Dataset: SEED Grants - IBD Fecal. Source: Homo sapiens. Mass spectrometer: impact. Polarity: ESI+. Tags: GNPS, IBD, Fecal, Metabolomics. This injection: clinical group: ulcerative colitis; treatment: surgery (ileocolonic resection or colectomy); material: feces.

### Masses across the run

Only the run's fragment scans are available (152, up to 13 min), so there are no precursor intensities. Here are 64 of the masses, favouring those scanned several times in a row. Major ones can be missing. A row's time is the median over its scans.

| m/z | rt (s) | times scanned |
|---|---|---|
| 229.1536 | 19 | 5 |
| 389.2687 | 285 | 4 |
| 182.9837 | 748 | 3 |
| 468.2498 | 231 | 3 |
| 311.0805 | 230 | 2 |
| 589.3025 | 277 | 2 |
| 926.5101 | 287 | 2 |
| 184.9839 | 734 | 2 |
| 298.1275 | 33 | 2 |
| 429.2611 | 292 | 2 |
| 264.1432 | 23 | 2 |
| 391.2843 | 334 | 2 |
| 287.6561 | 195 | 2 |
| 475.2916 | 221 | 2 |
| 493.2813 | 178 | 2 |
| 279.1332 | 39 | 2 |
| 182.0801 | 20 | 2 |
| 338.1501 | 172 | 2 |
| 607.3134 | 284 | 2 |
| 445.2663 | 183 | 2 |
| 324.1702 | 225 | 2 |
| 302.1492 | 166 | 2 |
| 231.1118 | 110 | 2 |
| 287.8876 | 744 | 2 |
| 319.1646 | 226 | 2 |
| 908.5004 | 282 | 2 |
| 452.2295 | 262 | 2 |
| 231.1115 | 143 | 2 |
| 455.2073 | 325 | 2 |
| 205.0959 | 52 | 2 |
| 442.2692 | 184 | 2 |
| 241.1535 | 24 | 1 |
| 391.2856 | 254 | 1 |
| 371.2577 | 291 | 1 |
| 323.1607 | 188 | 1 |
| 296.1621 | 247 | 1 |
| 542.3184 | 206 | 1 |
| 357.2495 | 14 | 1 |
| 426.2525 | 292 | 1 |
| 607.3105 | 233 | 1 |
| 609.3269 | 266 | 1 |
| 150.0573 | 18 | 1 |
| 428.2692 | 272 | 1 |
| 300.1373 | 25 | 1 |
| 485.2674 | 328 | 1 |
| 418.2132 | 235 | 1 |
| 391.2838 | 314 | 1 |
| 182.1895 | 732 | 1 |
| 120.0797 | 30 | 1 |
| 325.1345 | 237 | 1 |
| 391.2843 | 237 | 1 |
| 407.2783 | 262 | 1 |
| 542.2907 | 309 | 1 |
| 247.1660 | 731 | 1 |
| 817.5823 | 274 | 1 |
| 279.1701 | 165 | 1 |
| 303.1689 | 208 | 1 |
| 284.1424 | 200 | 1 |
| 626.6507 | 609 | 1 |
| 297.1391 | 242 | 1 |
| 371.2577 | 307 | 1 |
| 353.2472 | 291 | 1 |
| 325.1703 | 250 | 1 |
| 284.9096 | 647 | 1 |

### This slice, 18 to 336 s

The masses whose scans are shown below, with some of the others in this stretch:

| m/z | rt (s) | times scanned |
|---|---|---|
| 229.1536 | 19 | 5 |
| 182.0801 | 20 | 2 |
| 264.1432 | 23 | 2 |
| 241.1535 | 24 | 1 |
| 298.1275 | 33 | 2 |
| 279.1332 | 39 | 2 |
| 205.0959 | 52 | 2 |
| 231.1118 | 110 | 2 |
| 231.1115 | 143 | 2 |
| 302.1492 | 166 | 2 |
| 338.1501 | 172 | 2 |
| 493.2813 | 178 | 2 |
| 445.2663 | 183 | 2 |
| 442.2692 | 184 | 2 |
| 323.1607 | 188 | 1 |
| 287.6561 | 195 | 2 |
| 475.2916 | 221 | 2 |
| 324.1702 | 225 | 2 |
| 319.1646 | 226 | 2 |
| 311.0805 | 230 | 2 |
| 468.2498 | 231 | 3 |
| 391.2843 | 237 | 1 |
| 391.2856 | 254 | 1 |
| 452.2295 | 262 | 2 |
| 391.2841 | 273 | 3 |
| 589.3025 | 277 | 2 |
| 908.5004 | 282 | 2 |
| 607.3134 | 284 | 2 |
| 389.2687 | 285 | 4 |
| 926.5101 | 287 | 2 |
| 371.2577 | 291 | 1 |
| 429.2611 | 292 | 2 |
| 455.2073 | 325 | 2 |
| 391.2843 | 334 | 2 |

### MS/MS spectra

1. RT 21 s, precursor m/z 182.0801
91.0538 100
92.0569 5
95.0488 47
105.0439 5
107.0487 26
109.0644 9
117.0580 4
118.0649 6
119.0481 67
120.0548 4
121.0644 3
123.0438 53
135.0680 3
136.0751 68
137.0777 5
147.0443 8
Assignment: C9H11NO3, seen as [M+H]+. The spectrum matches Tyrosine, c1cc(O)ccc1CC(N)C(=O)O (MSI level 2).
Annotated peaks: 91.0538: C7H7+ benzyl/tropylium; 95.0488: C6H7O+ (*c1ccc(O)cc1); 107.0487: C7H7O+ hydroxybenzyl; 109.0644: C7H9O+ (*Cc1ccc(O)cc1); 118.0649: C8H8N+; 119.0481: C8H7O+; 121.0644: C8H9O+; 123.0438: C7H7O2+; 136.0751: C8H10NO+ tyrosine immonium

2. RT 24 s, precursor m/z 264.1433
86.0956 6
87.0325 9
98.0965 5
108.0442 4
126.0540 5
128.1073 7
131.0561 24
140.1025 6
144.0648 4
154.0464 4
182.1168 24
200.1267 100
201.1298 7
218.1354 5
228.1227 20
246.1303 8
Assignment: Likely formula C11H21NO6 ([M+H]+, ion C11H22NO6+). (p = 0.99).
Annotated peaks: 86.0956: C5H12N+; 98.0965: C6H12N+; 126.0540: C6H8NO2+; 182.1168: C10H16NO2+; 200.1267: C10H18NO3+; 228.1227: C11H18NO4+
Possible structures for C11H21NO6 [M+H]+ (probability): CC(C)CC(NCC(=O)C(O)C(O)CO)C(=O)O, p=19%; CC(C)CC(NCC1(O)OCC(O)C1O)C(=O)O (in silico), p=16%; other, p=65%

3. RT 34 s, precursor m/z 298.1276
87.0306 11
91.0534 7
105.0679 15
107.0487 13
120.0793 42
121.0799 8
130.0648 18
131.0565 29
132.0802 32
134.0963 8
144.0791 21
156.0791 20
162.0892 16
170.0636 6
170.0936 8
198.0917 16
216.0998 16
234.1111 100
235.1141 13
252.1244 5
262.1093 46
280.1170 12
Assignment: Likely formula C14H19NO6 ([M+H]+, ion C14H20NO6+). (p = 0.98). Class: Carboxylic acids and derivatives.
Annotated peaks: 91.0534: C7H7+; 107.0487: C7H7O+; 120.0793: C8H10N+; 130.0648: C9H8N+; 132.0802: C9H10N+; 134.0963: C9H12N+; 144.0791: C10H10N+; 156.0791: C11H10N+; 216.0998: C13H14NO2+; 234.1111: C13H16NO3+; 280.1170: C14H18NO5+
Possible structures for C14H19NO6 [M+H]+ (probability): O=C(O)C(Cc1ccccc1)NCC1(O)OCC(O)C1O, p=28%; O=CC(NC(Cc1ccccc1)C(=O)O)C(O)C(O)CO (in silico), p=5%; O=C(O)C(Cc1ccccc1)N=CC(O)C(O)C(O)CO (in silico), p=3%; other, p=64%

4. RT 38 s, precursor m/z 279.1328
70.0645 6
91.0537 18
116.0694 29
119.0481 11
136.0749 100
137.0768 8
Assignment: C14H18N2O4, seen as [M+H]+. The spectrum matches tyrosyl-proline, NC(Cc1ccc(O)cc1)C(=O)N1CCCC1C(=O)O (MSI level 2).
Annotated peaks: 70.0645: C4H8N+ pyrrolinium (proline/pyrrolidine immonium); 91.0537: C7H7+ benzyl/tropylium; 116.0694: C5H10NO2+ (*N1CCCC1C(=O)O); 119.0481: C8H7O+; 136.0749: C8H10NO+ tyrosine immonium

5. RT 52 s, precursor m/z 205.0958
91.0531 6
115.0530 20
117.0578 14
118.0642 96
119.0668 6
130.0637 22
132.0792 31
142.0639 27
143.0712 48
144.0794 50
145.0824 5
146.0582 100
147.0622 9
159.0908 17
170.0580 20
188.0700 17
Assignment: [M+H]+, C11H12N2O2, NC(Cc1c[nH]c2ccccc12)C(=O)O, Tryptophan [level 2].
Annotated peaks: 91.0531: C7H7+; 115.0530: C9H7+; 118.0642: C8H8N+ (*c1c[nH]c2ccccc12); 130.0637: C9H8N+ indolylmethyl (quinolinium); 132.0792: C9H10N+ (*Cc1c[nH]c2ccccc12); 142.0639: C10H8N+; 143.0712: C10H9N+•; 144.0794: C10H10N+; 146.0582: C9H8NO+; 159.0908: C10H11N2+ tryptophan immonium; 170.0580: C11H8NO+; 188.0700: C11H10NO2+

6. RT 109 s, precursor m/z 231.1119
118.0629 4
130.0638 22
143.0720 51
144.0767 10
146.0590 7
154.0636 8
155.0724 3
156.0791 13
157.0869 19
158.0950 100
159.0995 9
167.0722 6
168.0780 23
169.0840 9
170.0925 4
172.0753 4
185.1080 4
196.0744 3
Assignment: Neutral formula C13H14N2O2 ([M+H]+); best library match Tetrahydroharman-3-carboxylic acid, SMILES CC1NC(C(=O)O)Cc2c1[nH]c1ccccc21.
Annotated peaks: 130.0638: C9H8N+ indolylmethyl (quinolinium); 143.0720: C10H9N+•; 146.0590: C9H8NO+; 154.0636: C11H8N+; 156.0791: C11H10N+; 157.0869: C11H11N+•; 158.0950: C11H12N+; 196.0744: C13H10NO+

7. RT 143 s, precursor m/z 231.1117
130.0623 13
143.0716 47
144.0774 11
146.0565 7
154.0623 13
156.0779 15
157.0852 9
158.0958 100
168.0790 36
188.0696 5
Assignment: [M+H]+, C13H14N2O2, CC1NC(C(=O)O)Cc2c1[nH]c1ccccc21, Tetrahydroharman-3-carboxylic acid [level 2].
Annotated peaks: 143.0716: C10H9N+•; 158.0958: C11H12N+; 168.0790: C12H10N+; 188.0696: C11H10NO2+

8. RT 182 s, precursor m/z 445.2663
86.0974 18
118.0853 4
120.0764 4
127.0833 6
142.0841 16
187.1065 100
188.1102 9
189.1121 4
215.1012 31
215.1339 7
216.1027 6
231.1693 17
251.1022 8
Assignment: Likely formula C20H36N4O7 ([M+H]+, ion C20H37N4O7+). (p = 0.98). Class: Polypeptides.
Annotated peaks: 118.0853: C5H12NO2+; 120.0764: C3H10N3O2+; 187.1065: C8H15N2O3+; 215.1012: C9H15N2O4+; 231.1693: C11H23N2O3+
Possible structures for C20H36N4O7 [M+H]+ (probability): CC(C)CC(NC(=O)C(NC(=O)C(N)CC(=O)O)C(C)C)C(=O)NC(C(=O)O)C(C)C (in silico), p=16%; CCC(C)C(NC(=O)C(NC(=O)C(N)CC(=O)O)C(C)C)C(=O)NC(C(=O)O)C(C)C (in silico), p=5%; other, p=79%

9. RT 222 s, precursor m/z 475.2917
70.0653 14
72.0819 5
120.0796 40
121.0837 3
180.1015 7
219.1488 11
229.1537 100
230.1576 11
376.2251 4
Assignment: Likely formula C25H38N4O5 ([M+H]+, ion C25H39N4O5+). (p = 0.99).
Annotated peaks: 70.0653: C4H8N+; 120.0796: C8H10N+; 180.1015: C10H14NO2+; 219.1488: C13H19N2O+; 229.1537: C11H21N2O3+
Possible structures for C25H38N4O5 [M+H]+ (probability): CCC(C)C(NC(=O)C1CCCN1C(=O)C(Cc1ccccc1)NC(=O)C(N)C(C)C)C(=O)O (in silico), p=12%; CC(C)CC(NC(=O)C1CCCN1C(=O)C(Cc1ccccc1)NC(=O)C(N)C(C)C)C(=O)O (in silico), p=5%; other, p=83%

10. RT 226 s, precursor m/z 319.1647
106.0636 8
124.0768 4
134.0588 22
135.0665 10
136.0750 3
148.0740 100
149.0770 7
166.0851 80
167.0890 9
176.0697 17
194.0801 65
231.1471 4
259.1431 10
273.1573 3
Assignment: Likely formula C17H22N2O4 ([M+H]+, ion C17H23N2O4+). (p = 0.88).
Annotated peaks: 106.0636: C7H8N+; 134.0588: C8H8NO+; 148.0740: C9H10NO+; 166.0851: C9H12NO2+; 176.0697: C10H10NO2+; 194.0801: C10H12NO3+; 231.1471: C14H19N2O+; 259.1431: C15H19N2O2+

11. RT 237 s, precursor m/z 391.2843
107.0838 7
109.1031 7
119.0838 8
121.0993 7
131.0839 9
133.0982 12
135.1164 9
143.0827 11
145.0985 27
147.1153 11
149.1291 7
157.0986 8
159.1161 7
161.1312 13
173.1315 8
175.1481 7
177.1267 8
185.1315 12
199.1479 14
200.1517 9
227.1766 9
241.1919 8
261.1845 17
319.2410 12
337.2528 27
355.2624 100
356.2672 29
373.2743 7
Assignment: cholic acid, C24H40O5, [M+H-H2O]+, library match (level 2). SMILES CC(CCC(=O)O)C1CCC2C3C(O)CC4CC(O)CCC4(C)C3CC(O)C12C Could also be 3a,4b,7a-trihydroxy-5b-cholanoic acid (CC(CCC(=O)O)C1CCC2C3C(O)CC4C(O)C(O)CCC4(C)C3CCC12C).
Annotated peaks: 107.0838: C8H11+; 119.0838: C9H11+; 131.0839: C10H11+; 135.1164: C10H15+; 147.1153: C11H15+; 159.1161: C12H15+; 161.1312: C12H17+; 173.1315: C13H17+; 185.1315: C14H17+; 199.1479: C15H19+; 227.1766: C17H23+; 261.1845: C17H25O2+; 319.2410: C24H31+; 355.2624: C24H35O2+

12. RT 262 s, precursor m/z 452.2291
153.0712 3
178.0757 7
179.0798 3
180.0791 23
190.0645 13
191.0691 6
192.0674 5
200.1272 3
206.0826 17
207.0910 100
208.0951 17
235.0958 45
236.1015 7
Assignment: Valeryl-4-hydroxyvalsartan, C24H29N5O4, [M+H]+, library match (level 2). SMILES CC(O)CCC(=O)N(Cc1ccc(-c2ccccc2-c2nn[nH]n2)cc1)C(C(=O)O)C(C)C.
Annotated peaks: 180.0791: C13H10N+; 190.0645: C14H8N+; 200.1272: C10H18NO3+; 206.0826: C14H10N2+•; 207.0910: C14H11N2+

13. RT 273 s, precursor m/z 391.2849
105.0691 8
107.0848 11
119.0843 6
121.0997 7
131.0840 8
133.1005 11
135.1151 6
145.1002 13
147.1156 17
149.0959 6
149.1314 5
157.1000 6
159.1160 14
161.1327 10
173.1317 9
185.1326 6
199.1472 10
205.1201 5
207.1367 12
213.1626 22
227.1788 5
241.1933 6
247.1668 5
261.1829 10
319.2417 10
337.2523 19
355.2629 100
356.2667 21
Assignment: [M+H-H2O]+ of cholic acid (C24H40O5); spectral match. CC(CCC(=O)O)C1CCC2C3C(O)CC4CC(O)CCC4(C)C3CC(O)C12C.
Annotated peaks: 105.0691: C8H9+; 107.0848: C8H11+; 119.0843: C9H11+; 121.0997: C9H13+; 131.0840: C10H11+; 133.1005: C10H13+; 135.1151: C10H15+; 145.1002: C11H13+; 147.1156: C11H15+; 149.0959: C10H13O+; 149.1314: C11H17+; 157.1000: C12H13+; 159.1160: C12H15+; 173.1317: C13H17+; 199.1472: C15H19+; 205.1201: C13H17O2+; 207.1367: C13H19O2+; 213.1626: C16H21+; 227.1788: C17H23+; 241.1933: C18H25+; 247.1668: C16H23O2+; 261.1829: C17H25O2+

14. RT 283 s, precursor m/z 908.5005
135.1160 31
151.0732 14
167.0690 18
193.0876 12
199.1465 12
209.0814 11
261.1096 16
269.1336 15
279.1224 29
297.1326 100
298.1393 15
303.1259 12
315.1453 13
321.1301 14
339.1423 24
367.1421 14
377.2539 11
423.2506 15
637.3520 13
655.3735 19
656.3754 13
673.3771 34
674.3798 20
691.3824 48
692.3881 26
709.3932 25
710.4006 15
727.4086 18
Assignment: Composition C47H74NO16+; not identified further. (p = 0.97).
Annotated peaks: 135.1160: C10H15+; 167.0690: C9H11O3+; 193.0876: C14H11N+•; 199.1465: C15H19+; 209.0814: C14H11NO+•; 261.1096: C15H17O4+; 279.1224: C18H17NO2+•; 297.1326: C15H21O6+; 298.1393: C15H22O6+•; 303.1259: C10H23O10+; 315.1453: C18H21NO4+•; 321.1301: C17H21O6+; 339.1423: C17H23O7+; 377.2539: C22H35NO4+•; 423.2506: C27H35O4+; 637.3520: C34H53O11+; 656.3754: C37H54NO9+; 674.3798: C34H58O13+•; 691.3824: C34H59O14+; 709.3932: C34H61O15+

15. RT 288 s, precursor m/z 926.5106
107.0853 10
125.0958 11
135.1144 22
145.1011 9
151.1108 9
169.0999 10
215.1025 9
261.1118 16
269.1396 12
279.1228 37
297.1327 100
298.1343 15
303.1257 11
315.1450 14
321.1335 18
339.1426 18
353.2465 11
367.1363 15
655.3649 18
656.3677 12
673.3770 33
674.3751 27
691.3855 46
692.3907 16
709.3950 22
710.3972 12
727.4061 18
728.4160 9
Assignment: [M+H]+ of C47H75NO17. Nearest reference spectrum Nystatin, CC1C=CC=CCCC=CC=CC=CC=CC(OC2OC(C)C(O)C(N)C2O)CC2OC(O)(CC(O)C(O)CCC(O)CC(O)CC(O)CC(=O)OC(C)C(C)C1O)CC(O)C2C(=O)O; the fit is partial, so an isomer is as likely. The isomer Amphotericin A (CC1C=CC=CCCC=CC=CC=CC=CC(OC2OC(C)C(O)C(N)C2O)CC2OC(O)(CC(O)CC(O)C(O)CCC(O)CC(O)CC(=O)OC(C)C(C)C1O)CC(O)C2C(=O)O) fits about as well.
Annotated peaks: 107.0853: C8H11+; 125.0958: C8H13O+; 151.1108: C10H15O+; 269.1396: C17H19NO2+•; 279.1228: C18H17NO2+•; 297.1327: C15H21O6+; 303.1257: C10H23O10+; 315.1450: C18H21NO4+•; 321.1335: C20H19NO3+•; 339.1426: C17H23O7+; 353.2465: C24H33O2+; 367.1363: C18H23O8+; 655.3649: C34H55O12+; 691.3855: C34H59O14+; 709.3950: C34H61O15+; 727.4061: C34H63O16+

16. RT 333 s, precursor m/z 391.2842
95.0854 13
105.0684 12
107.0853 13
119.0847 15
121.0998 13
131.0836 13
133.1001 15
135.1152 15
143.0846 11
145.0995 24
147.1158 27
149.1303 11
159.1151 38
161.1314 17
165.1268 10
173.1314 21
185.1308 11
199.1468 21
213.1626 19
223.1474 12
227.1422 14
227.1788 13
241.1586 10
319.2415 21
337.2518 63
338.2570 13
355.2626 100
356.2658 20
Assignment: Likely formula C24H38O4 ([M+H]+, ion C24H39O4+). (p = 0.78). Class: Steroids and steroid derivatives.
Annotated peaks: 95.0854: C7H11+; 105.0684: C8H9+; 107.0853: C8H11+; 119.0847: C9H11+; 121.0998: C9H13+; 131.0836: C10H11+; 133.1001: C10H13+; 135.1152: C10H15+; 143.0846: C11H11+; 145.0995: C11H13+; 147.1158: C11H15+; 159.1151: C12H15+; 161.1314: C12H17+; 165.1268: C11H17O+; 173.1314: C13H17+; 185.1308: C14H17+; 199.1468: C15H19+; 213.1626: C16H21+; 227.1788: C17H23+; 319.2415: C24H31+; 337.2518: C24H33O+; 355.2626: C24H35O2+
Possible structures for C24H38O4 [M+H]+ (probability): 3beta,6beta-Dihydroxychol-4-en-24-oic Acid, CC(CCC(=O)O)C1CCC2C3CC(O)C4=CC(O)CCC4(C)C3CCC12C, p=6%; 3beta,7beta-Dihydroxychol-5-en-24-oic Acid, CC(CCC(=O)O)C1CCC2C3C(O)C=C4CC(O)CCC4(C)C3CCC12C, p=6%; other, p=88%

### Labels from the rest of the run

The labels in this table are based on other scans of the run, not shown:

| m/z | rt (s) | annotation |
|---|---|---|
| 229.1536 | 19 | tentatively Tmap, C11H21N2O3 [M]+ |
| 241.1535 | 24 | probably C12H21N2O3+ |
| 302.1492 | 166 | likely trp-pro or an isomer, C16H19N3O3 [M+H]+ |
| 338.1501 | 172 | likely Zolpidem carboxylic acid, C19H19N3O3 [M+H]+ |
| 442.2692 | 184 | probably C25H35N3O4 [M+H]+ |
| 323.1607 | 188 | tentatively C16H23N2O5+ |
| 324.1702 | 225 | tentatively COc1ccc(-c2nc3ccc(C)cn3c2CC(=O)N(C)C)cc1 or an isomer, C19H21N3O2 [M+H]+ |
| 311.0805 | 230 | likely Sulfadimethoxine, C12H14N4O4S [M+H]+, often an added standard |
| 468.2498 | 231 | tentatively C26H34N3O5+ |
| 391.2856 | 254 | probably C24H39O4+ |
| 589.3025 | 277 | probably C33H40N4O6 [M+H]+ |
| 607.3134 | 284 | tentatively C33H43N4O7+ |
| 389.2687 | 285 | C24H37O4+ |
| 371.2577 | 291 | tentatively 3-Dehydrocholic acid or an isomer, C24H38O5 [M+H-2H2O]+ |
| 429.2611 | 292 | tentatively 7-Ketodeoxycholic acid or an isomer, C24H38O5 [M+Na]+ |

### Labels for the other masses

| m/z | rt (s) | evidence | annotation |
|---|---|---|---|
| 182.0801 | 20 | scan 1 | putatively Tyrosine, C9H11NO3 [M+H]+ |
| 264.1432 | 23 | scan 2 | probably C11H21NO6 [M+H]+ |
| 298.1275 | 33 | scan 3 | probably C14H19NO6 [M+H]+ |
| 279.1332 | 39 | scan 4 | putatively tyrosyl-proline, C14H18N2O4 [M+H]+ |
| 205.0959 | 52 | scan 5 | putatively Tryptophan, C11H12N2O2 [M+H]+ |
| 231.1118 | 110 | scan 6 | putatively Tetrahydroharman-3-carboxylic acid, C13H14N2O2 [M+H]+ |
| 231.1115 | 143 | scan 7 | putatively Tetrahydroharman-3-carboxylic acid, C13H14N2O2 [M+H]+ |
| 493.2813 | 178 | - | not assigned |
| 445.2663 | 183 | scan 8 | probably C20H36N4O7 [M+H]+ |
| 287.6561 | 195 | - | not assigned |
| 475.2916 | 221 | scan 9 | probably C25H38N4O5 [M+H]+ |
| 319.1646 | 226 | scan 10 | probably C17H22N2O4 [M+H]+ |
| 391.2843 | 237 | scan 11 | putatively cholic acid or an isomer, C24H40O5 [M+H-H2O]+ |
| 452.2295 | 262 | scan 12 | putatively Valeryl-4-hydroxyvalsartan, C24H29N5O4 [M+H]+ |
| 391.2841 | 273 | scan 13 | putatively cholic acid, C24H40O5 [M+H-H2O]+ |
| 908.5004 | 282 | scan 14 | C47H74NO16+ |
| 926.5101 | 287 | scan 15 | tentatively Nystatin or an isomer, C47H75NO17 [M+H]+ |
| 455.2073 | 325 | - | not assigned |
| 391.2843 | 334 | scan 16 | probably C24H38O4 [M+H]+ |